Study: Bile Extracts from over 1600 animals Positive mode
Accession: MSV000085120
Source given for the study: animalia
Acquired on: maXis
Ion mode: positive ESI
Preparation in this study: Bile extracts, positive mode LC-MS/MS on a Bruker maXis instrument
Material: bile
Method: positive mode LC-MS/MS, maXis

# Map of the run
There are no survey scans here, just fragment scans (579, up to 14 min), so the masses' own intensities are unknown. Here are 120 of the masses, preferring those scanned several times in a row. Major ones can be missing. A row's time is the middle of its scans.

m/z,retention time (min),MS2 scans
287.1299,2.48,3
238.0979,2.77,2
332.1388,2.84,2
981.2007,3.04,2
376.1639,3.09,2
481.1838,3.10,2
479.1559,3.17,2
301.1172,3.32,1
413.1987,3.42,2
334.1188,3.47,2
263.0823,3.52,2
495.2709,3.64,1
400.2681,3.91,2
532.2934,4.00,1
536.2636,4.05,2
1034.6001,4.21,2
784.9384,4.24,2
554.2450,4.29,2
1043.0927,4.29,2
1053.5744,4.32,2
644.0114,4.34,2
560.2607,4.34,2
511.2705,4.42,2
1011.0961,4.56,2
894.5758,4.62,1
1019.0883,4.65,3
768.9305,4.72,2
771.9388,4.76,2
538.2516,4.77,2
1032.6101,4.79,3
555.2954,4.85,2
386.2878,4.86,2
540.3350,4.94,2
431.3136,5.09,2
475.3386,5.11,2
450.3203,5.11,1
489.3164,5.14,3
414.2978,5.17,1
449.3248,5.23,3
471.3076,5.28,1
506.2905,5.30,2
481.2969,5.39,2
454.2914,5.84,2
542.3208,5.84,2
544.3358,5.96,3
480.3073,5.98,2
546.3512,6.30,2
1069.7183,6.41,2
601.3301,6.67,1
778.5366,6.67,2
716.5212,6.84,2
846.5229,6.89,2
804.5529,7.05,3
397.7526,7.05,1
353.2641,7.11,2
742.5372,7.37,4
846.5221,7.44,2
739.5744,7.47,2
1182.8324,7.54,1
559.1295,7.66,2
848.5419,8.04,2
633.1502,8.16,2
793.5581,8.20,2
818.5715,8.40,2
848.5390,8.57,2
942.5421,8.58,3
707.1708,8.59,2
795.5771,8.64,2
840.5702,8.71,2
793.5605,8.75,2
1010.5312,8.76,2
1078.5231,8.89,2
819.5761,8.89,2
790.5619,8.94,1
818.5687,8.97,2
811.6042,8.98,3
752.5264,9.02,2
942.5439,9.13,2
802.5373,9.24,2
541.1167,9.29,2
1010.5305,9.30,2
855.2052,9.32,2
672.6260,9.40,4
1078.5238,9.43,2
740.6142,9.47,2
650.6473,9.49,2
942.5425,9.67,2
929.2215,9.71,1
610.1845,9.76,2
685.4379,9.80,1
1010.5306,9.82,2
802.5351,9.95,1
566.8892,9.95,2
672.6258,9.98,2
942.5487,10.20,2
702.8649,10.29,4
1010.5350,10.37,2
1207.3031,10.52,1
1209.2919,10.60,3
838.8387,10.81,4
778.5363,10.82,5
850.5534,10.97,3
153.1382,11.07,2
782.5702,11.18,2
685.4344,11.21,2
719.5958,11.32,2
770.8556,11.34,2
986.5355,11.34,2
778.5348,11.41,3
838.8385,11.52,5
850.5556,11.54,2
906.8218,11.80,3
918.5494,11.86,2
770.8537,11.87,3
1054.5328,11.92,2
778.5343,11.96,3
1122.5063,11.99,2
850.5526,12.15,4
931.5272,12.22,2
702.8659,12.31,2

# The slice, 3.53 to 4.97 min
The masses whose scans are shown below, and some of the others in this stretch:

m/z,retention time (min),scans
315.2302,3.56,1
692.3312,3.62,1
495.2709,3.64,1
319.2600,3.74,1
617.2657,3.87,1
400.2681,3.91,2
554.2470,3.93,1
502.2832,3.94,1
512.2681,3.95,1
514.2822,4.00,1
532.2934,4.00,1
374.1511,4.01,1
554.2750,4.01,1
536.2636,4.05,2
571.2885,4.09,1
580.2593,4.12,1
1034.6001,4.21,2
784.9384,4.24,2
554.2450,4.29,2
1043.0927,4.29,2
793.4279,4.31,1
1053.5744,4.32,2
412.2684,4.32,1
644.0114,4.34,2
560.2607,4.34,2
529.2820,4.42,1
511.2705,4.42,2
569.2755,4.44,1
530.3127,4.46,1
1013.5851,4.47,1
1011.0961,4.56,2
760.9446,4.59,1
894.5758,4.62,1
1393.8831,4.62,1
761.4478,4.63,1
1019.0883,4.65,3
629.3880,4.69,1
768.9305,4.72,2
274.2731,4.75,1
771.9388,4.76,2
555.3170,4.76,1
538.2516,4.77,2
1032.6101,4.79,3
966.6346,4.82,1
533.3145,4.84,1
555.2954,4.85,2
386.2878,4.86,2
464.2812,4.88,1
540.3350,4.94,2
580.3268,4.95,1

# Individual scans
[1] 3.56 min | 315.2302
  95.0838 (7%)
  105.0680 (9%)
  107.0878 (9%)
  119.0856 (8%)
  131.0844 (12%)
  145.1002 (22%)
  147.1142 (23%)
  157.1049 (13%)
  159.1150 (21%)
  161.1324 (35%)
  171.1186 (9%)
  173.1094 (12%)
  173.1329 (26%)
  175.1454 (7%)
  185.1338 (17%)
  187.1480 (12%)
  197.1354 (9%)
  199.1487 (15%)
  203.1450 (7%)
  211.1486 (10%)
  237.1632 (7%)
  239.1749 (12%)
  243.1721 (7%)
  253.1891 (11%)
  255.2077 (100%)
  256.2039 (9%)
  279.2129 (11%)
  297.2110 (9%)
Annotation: The ion is C21H31O2+. Likely class: Steroids and steroid derivatives.
Fragment ions: 95.0838 C7H11+ | 105.0680 C8H9+ | 119.0856 C9H11+ | 131.0844 C10H11+ | 145.1002 C11H13+ | 159.1150 C12H15+ | 161.1324 C12H17+ | 173.1329 C13H17+ | 185.1338 C14H17+ | 187.1480 C14H19+ | 199.1487 C15H19+ | 211.1486 C16H19+ | 237.1632 C18H21+ | 243.1721 C17H23O+ (C4H8O lost) | 255.2077 C19H27+ (C2H4O2 lost)

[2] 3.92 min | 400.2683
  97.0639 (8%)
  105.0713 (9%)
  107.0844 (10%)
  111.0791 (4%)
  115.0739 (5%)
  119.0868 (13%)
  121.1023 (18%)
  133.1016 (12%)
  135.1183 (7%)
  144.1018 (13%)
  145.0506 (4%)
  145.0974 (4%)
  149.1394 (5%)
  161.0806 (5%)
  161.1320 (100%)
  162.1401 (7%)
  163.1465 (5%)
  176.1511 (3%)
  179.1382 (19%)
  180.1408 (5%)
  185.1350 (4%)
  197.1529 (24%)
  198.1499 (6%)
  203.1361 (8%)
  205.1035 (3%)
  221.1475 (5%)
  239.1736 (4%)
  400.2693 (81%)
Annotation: The ion is C21H38NO6+.
Fragment ions: 97.0639 C6H9O+ | 107.0844 C8H11+ | 115.0739 C6H11O2+ | 119.0868 C9H11+ | 121.1023 C9H13+ | 133.1016 C10H13+ | 144.1018 C7H14NO2+ | 145.0506 C6H9O4+ | 161.0806 C7H13O4+ | 161.1320 C12H17+ | 163.1465 C12H19+ | 197.1529 C12H21O2+ | 198.1499 C11H20NO2+ | 400.2693 C21H38NO6+ (precursor)

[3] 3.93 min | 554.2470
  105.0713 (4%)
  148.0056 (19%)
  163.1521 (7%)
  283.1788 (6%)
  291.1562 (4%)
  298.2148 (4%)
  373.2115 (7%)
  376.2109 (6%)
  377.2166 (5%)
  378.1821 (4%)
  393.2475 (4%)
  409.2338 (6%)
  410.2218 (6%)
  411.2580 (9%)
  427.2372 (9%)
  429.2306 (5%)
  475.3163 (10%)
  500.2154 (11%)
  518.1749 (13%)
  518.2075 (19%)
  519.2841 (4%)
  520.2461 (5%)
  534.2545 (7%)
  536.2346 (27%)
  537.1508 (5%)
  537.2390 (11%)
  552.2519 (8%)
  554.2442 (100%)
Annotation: Mass differences fit H2O to 536.2346, 3 H2O to 500.2154. Candidate ion formulas, none certain: C25H42NNaO9P+, score 0.20. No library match.

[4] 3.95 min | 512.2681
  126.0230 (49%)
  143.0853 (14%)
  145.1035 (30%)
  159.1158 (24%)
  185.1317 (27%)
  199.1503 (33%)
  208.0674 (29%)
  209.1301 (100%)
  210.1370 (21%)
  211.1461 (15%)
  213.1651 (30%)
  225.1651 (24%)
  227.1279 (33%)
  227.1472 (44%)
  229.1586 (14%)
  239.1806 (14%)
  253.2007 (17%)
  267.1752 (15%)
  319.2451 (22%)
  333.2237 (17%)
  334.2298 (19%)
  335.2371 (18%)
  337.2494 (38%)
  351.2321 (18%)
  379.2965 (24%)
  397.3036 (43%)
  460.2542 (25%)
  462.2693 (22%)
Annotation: Likely formula C26H41NO7S ([M+H]+, ion C26H42NO7S+). Likely class: Steroids and steroid derivatives. A better scan would help confirm this.
Possible structures for C26H41NO7S [M+H]+ (probability): 0.10 CC(CCC(=O)NCCS(=O)(=O)O)C1CCC2C3C(=O)CC4CC(O)CCC4(C)C3CC(=O)C12C (in silico) | 0.90 not listed
Fragment ions: 126.0230 C2H8NO3S+ | 143.0853 C11H11+ | 145.1035 C8H17S+ | 159.1158 C12H15+ | 185.1317 C14H17+ | 199.1503 C12H23S+ | 209.1301 C16H17+ | 211.1461 C16H19+ | 227.1279 C12H19O4+ | 227.1472 C13H23OS+ | 229.1586 C16H21O+ | 337.2494 C24H33O+

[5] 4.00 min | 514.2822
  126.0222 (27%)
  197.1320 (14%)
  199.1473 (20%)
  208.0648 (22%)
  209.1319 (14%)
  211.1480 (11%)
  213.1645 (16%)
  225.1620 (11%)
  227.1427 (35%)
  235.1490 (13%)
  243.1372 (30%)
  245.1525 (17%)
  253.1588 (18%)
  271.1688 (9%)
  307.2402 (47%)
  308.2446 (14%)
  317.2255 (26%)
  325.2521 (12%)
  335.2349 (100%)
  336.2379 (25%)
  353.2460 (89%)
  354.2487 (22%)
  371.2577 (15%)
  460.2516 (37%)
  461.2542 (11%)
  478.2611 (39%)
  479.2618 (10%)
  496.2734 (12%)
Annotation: Tentatively 7-oxo-taurodeoxycholate, CC(CCC(=O)NCCS(=O)(=O)O)C1CCC2C3C(=O)CC4CC(O)CCC4(C)C3CC(O)C12C (C26H43NO7S, [M+H]+). Likely class: Steroids and steroid derivatives.
Possible structures for C26H43NO7S [M+H]+ (probability): 0.69 7-oxo-taurodeoxycholate, CC(CCC(=O)NCCS(=O)(=O)O)C1CCC2C3C(=O)CC4CC(O)CCC4(C)C3CC(O)C12C | 0.31 not listed
Fragment ions: 126.0222 C2H8NO3S+ | 197.1320 C15H17+ | 199.1473 C15H19+ | 208.0648 C7H14NO4S+ | 209.1319 C16H17+ | 211.1480 C16H19+ | 225.1620 C17H21+ | 227.1427 C16H19O+ | 243.1372 C16H19O2+ | 245.1525 C16H21O2+ | 307.2402 C23H31+ | 335.2349 C24H31O+ | 460.2516 C26H38NO4S+ (3 H2O lost) | 478.2611 C26H40NO5S+ (2 H2O lost) | 496.2734 C26H42NO6S+ (H2O lost)

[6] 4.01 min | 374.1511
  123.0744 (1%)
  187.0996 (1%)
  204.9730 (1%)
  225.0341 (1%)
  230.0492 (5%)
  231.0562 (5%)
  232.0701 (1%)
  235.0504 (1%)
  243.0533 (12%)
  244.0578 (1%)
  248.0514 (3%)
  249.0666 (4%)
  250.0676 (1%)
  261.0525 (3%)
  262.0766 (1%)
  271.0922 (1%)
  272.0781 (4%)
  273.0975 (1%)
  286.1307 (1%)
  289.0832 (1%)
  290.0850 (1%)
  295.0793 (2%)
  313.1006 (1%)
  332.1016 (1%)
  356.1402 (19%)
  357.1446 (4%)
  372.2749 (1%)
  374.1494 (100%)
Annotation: Tentatively N-acetylciprofloxacin, CC(=O)N1CCN(c2cc3c(cc2F)c(=O)c(C(=O)O)cn3C2CC2)CC1 or a related isomer (C19H20FN3O4, [M+H]+). Likely class: Quinolines and derivatives.
Possible structures for C19H20FN3O4 [M+H]+ (probability): 0.40 N-acetylciprofloxacin, CC(=O)N1CCN(c2cc3c(cc2F)c(=O)c(C(=O)O)cn3C2CC2)CC1 | 0.11 CN1CCN(c2cc3c(cc2F)c(=O)c(C(=O)O)cn3C2CC2)CCC1=O | 0.06 Cc1c(N2CCNC(=O)CC2)c(F)cc2c(=O)c(C(=O)O)cn(C3CC3)c12 | 0.43 not listed
Fragment ions: 123.0744 C3H11N2O3+ | 231.0562 C12H8FN2O2+ | 235.0504 C11H8FN2O3+ | 249.0666 C12H10FN2O3+ | 261.0525 C14H10FO4+ | 262.0766 C16H9FN3+ | 332.1016 C16H15FN3O4+ (C3H6 lost) | 356.1402 C19H19FN3O3+ (H2O lost) | 374.1494 C19H21FN3O4+ (precursor)

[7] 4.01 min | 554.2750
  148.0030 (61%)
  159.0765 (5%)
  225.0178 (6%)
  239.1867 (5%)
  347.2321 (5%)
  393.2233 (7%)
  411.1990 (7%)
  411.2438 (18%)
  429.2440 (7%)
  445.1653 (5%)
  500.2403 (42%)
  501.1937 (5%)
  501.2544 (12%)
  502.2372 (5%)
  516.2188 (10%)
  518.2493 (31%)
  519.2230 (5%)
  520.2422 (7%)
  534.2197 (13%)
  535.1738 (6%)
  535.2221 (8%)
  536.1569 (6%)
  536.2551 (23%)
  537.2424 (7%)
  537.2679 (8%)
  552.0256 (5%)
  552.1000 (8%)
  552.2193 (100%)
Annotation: The ion is C26H45NNaO8S+. Likely class: Steroids and steroid derivatives.
Fragment ions: 159.0765 C9H12NaO+ | 501.2544 C25H41O8S+ (CH4NNa lost) | 537.2424 C26H42NaO8S+ (NH3 lost)

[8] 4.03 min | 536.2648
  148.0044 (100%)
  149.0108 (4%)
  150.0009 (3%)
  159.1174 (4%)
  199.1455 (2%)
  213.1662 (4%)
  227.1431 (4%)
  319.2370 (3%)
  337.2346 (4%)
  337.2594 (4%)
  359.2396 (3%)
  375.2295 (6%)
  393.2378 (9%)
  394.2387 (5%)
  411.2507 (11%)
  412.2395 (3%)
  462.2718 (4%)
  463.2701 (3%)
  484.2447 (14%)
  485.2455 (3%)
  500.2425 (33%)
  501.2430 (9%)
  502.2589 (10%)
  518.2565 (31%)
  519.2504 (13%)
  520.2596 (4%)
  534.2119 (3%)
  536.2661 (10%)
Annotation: Comes out with scan 5, and together they fit one molecule, C26H43NO7S, as [M+H]+ there and [M+Na]+ here. That would make the ion C26H43NNaO7S+.
Fragment ions: 159.1174 C12H15+ | 213.1662 C13H25S+ | 518.2565 C26H41NNaO6S+ (H2O lost) | 536.2661 C26H43NNaO7S+ (precursor)

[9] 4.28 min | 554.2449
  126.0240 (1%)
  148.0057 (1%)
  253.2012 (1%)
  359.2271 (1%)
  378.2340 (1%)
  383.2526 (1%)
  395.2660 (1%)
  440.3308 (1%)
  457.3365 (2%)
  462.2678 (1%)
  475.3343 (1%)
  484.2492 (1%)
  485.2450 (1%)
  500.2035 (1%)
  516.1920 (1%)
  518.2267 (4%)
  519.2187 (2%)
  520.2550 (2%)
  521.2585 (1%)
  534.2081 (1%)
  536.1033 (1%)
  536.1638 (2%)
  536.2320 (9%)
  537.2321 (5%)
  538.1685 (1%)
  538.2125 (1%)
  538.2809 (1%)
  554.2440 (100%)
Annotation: Ion formula probably C29H36N3O8+. A better scan would help confirm this.

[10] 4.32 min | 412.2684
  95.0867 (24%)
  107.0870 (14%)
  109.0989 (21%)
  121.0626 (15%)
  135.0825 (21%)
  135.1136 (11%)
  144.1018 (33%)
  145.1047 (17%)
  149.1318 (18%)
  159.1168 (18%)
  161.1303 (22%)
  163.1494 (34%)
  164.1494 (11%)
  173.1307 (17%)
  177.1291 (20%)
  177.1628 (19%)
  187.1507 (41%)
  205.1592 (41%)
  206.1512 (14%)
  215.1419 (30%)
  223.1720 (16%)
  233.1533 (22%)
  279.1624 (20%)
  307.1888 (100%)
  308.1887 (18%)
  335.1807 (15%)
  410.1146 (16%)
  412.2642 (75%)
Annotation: Low-mass fragments fit 159.1168 C12H15+, 95.0867 C7H11+. No confident formula. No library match.

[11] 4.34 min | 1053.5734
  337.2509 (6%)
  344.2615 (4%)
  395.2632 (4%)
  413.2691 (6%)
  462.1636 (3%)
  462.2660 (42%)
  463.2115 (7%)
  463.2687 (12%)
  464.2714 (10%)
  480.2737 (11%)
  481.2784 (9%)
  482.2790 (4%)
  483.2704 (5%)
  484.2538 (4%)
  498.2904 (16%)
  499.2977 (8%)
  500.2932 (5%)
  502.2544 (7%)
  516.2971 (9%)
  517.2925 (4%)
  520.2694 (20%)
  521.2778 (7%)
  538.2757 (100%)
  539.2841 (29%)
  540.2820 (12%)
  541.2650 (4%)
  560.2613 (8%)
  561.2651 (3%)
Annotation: The ion is C52H90N2NaO14S2+. Some main peaks are unassigned, so the spectrum may be mixed.

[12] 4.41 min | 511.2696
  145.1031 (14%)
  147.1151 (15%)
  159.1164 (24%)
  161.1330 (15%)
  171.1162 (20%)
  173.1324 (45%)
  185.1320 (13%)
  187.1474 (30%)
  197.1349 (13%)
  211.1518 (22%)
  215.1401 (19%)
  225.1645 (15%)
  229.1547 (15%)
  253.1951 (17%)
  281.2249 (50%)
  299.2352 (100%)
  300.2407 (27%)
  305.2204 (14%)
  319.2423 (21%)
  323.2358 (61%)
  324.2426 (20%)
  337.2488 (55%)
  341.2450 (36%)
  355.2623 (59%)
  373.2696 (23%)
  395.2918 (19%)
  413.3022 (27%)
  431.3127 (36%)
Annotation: Mass differences fit SO3 to 431.3127. Low-mass fragments fit 173.1324 C13H17+. No confident formula. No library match.

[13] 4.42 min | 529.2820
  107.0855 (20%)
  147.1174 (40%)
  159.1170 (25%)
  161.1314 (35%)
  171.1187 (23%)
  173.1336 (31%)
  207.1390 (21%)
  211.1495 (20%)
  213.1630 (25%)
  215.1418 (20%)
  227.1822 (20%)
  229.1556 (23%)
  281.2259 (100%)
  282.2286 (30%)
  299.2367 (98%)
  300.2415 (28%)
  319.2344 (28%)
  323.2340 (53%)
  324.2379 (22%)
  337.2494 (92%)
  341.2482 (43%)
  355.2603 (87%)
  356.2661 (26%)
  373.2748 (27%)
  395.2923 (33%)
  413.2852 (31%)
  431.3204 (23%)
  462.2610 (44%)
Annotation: The ion is C27H45O8S+. Likely class: Steroids and steroid derivatives. A better scan would help confirm this.
Fragment ions: 107.0855 C8H11+ | 147.1174 C11H15+ | 159.1170 C12H15+ | 161.1314 C12H17+ | 171.1187 C10H19S+ | 213.1630 C16H21+ | 215.1418 C15H19O+ | 227.1822 C14H27S+ | 229.1556 C16H21O+ | 337.2494 C24H33O+ | 355.2603 C24H35O2+ | 395.2923 C24H43O2S+ | 413.2852 C23H41O6+

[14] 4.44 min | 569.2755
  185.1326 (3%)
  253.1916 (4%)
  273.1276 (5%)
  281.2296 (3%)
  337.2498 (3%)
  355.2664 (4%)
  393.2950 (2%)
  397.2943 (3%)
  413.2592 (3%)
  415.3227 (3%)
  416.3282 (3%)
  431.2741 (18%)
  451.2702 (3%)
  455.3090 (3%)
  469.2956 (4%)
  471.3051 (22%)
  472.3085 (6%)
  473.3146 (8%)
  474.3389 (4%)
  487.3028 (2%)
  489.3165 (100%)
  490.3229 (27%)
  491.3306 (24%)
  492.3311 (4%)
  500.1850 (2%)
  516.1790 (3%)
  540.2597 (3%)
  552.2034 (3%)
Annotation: Likely formula C27H46O9S ([M+Na]+, ion C27H46NaO9S+). Likely class: Steroids and steroid derivatives.
Fragment ions: 471.3051 C27H44NaO5+ (H2O4S lost) | 489.3165 C27H46NaO6+ (SO3 lost)

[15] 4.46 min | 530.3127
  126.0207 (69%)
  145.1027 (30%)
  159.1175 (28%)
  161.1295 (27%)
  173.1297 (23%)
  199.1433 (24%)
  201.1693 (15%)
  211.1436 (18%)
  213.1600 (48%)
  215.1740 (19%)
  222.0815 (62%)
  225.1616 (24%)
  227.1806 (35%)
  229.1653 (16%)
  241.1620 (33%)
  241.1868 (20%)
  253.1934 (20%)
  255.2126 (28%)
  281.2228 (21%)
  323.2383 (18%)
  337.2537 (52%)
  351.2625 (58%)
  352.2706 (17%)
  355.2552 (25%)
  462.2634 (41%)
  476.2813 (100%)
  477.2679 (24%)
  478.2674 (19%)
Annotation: Likely formula C27H47NO7S ([M+H]+, ion C27H48NO7S+). Likely class: Steroids and steroid derivatives.
Fragment ions: 126.0207 C2H8NO3S+ | 145.1027 C8H17S+ | 159.1175 C12H15+ | 225.1616 C17H21+ | 241.1620 C14H25OS+ | 253.1934 C19H25+ | 255.2126 C16H31S+ | 281.2228 C21H29+ | 352.2706 C17H38NO6+ | 462.2634 C26H40NO4S+ | 476.2813 C27H42NO4S+ (3 H2O lost) | 477.2679 C27H41O5S+ (2 H2O + NH3 lost)

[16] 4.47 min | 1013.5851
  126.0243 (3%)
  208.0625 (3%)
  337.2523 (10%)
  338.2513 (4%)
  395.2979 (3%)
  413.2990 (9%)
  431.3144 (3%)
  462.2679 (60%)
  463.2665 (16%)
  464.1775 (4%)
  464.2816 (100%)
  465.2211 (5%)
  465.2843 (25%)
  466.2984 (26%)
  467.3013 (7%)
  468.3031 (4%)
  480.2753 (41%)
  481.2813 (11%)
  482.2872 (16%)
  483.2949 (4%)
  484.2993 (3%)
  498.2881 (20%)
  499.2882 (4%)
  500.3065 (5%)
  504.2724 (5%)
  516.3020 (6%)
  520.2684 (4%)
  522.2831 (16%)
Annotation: Ion formula probably C52H89N2O13S2+. This ion alone may not settle the call.

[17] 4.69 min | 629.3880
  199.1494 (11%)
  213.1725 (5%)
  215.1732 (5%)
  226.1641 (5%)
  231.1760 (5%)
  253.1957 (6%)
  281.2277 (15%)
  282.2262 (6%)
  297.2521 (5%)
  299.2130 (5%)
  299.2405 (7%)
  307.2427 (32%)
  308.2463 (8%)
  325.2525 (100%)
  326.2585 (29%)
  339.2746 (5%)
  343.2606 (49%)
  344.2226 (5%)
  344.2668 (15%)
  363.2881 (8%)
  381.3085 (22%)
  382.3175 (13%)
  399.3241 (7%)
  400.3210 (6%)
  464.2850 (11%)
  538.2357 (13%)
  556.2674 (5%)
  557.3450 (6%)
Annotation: Ion formula probably C33H57O11+. A better scan would help confirm this.
Fragment ions: 199.1494 C15H19+ | 231.1760 C16H23O+ | 253.1957 C19H25+ | 281.2277 C21H29+ | 307.2427 C23H31+ | 325.2525 C23H33O+ | 343.2606 C23H35O2+ | 363.2881 C23H39O3+ | 399.3241 C27H43O2+ | 557.3450 C33H49O7+

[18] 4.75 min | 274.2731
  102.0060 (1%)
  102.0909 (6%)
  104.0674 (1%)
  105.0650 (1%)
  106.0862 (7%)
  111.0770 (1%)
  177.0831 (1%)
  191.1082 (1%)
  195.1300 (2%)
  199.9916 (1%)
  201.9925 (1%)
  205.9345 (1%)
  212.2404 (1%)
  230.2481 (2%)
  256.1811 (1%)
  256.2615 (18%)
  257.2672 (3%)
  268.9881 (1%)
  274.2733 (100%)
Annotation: The ion is C16H36NO2+. A better scan would help confirm this.
Possible structures (probability): 0.15 Palmitic acid, CCCCCCCCCCCCCCCC(=O)O as [M+NH4]+ | 0.04 Lauryldiethanolamine, CCCCCCCCCCCCN(CCO)CCO as [M+H]+ | 0.81 not listed
Fragment ions: 102.0909 C5H12NO+ | 106.0862 C4H12NO2+ | 230.2481 C14H32NO+ (C2H4O lost) | 256.2615 C16H34NO+ (H2O lost) | 274.2733 C16H36NO2+ (precursor)

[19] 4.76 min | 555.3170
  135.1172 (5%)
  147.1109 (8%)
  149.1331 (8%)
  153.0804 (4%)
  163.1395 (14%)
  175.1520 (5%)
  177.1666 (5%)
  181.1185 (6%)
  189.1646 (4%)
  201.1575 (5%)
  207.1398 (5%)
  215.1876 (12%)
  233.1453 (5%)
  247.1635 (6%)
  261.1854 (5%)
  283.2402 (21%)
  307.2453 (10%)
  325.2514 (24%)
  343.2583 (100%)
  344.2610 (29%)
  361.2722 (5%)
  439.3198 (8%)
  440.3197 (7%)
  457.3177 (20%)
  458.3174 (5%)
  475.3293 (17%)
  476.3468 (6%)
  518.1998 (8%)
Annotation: Ion formula probably C29H47O10+. Likely class: Steroids and steroid derivatives.
Possible structures for C29H46O10 [M+H]+ (probability): 0.13 CC(CC(=O)O)C1CCC2C3C(O)CC4CC(OC5OC(C(=O)O)C(O)C(O)C5O)CCC4(C)C3CCC12C | 0.04 CC(CC(=O)OC1OC(C(=O)O)C(O)C(O)C1O)C1CCC2C3C(O)CC4CC(O)CCC4(C)C3CCC12C | 0.83 not listed
Fragment ions: 135.1172 C10H15+ | 149.1331 C11H17+ | 189.1646 C14H21+ | 261.1854 C17H25O2+ | 283.2402 C21H31+ | 307.2453 C16H35O5+ | 325.2514 C23H33O+ | 343.2583 C23H35O2+ | 361.2722 C23H37O3+ | 457.3177 C25H45O7+ (C4H2O3 lost)

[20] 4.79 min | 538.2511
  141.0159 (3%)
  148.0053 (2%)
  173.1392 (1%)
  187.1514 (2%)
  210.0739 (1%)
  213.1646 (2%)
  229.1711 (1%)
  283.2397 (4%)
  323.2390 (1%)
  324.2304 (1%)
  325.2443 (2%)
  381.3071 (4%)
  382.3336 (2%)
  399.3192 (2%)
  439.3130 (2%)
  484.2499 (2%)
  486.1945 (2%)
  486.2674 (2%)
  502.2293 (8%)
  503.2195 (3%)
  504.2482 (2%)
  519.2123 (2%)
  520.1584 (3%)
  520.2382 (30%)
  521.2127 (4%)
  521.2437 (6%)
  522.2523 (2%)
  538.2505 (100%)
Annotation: Mass differences fit H2O to 520.2382, 2 H2O to 502.2293. No confident formula. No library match.

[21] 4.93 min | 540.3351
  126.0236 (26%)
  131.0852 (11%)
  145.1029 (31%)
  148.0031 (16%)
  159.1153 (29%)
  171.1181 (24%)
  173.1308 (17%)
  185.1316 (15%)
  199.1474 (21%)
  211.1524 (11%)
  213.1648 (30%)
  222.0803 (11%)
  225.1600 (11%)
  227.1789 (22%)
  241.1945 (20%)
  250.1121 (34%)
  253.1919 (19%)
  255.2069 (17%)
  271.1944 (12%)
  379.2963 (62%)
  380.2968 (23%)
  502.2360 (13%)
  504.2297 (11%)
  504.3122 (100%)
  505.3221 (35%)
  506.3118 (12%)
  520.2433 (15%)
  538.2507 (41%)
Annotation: The ion is C29H50NO6S+. Likely class: Steroids and steroid derivatives.
Possible structures for C29H51NO7S [M+H-H2O]+ (probability): 0.25 CC(CCCC(C)C1CCC2C3C(O)CC4CC(O)CCC4(C)C3CC(O)C12C)C(=O)NCCS(=O)(=O)O | 0.03 CC(CCCC(C)C1CCC2C3C(O)CC4CC(O)CC(O)C4(C)C3CCC12C)C(=O)NCCS(=O)(=O)O | 0.72 not listed
Fragment ions: 131.0852 C10H11+ | 145.1029 C8H17S+ | 159.1153 C12H15+ | 171.1181 C10H19S+ | 173.1308 C13H17+ | 185.1316 C14H17+ | 199.1474 C15H19+ | 211.1524 C13H23S+ | 222.0803 C8H16NO4S+ | 227.1789 C17H23+ | 241.1945 C18H25+ | 250.1121 C10H20NO4S+ | 253.1919 C19H25+ | 379.2963 C27H39O+ | 504.3122 C29H46NO4S+ (2 H2O lost)

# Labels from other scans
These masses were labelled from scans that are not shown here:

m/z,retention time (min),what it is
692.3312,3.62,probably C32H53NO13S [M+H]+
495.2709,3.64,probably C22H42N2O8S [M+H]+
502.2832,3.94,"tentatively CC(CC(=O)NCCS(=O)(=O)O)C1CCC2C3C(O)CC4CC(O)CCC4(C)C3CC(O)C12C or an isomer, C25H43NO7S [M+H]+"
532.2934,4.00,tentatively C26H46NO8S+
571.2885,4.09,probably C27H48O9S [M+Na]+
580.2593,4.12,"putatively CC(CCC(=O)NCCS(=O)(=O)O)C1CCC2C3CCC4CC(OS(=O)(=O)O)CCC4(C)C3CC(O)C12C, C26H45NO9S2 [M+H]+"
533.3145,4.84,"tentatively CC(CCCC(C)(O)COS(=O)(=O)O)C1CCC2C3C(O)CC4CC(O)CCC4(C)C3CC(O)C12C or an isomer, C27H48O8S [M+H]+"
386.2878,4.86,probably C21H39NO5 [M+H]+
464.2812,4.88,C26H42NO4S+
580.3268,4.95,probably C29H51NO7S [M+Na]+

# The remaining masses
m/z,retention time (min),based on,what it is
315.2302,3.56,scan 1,C21H31O2+
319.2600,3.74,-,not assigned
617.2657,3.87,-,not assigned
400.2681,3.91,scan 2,C21H38NO6+
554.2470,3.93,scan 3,not assigned
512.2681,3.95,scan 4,probably C26H41NO7S [M+H]+
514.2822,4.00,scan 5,"tentatively 7-oxo-taurodeoxycholate, C26H43NO7S [M+H]+"
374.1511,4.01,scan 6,"tentatively N-acetylciprofloxacin or an isomer, C19H20FN3O4 [M+H]+"
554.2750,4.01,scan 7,C26H45NNaO8S+
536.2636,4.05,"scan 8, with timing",probably [M+Na]+ of the molecule that gives 514.2822 (tentatively 7-oxo-taurodeoxycholate)
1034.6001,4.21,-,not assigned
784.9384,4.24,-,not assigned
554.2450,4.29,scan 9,tentatively C29H36N3O8+
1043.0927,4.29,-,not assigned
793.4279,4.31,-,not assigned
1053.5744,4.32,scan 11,probably C52H90N2NaO14S2+ (the spectrum may be mixed)
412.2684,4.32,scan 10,not assigned
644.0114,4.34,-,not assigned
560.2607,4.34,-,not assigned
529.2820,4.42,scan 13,probably C27H45O8S+
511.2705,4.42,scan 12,not assigned
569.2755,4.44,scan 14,probably C27H46O9S [M+Na]+
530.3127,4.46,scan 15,probably C27H47NO7S [M+H]+
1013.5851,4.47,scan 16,tentatively C52H89N2O13S2+
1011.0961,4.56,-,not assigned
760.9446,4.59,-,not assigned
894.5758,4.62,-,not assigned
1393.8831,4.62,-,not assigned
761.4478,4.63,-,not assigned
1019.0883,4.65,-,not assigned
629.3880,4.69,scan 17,tentatively C33H57O11+
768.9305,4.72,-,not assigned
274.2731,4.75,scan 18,probably C16H36NO2+
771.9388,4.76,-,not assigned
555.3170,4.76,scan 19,tentatively C29H47O10+
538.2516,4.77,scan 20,not assigned
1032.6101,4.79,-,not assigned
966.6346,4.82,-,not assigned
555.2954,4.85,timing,probably [M+Na]+ of the molecule that gives 533.3145 (C27H48O8S)
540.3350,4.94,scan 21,C29H50NO6S+

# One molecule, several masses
- At 4.00 min, 2 masses probably come from one molecule, tentatively 7-oxo-taurodeoxycholate (C26H43NO7S): 514.2822 [M+H]+ and 536.2636 [M+Na]+.
- At 4.84 min, 2 masses probably come from one molecule, tentatively CC(CCCC(C)(O)COS(=O)(=O)O)C1CCC2C3C(O)CC4CC(O)CCC4(C)C3CC(O)C12C or an isomer (C27H48O8S): 533.3145 [M+H]+ and 555.2954 [M+Na]+.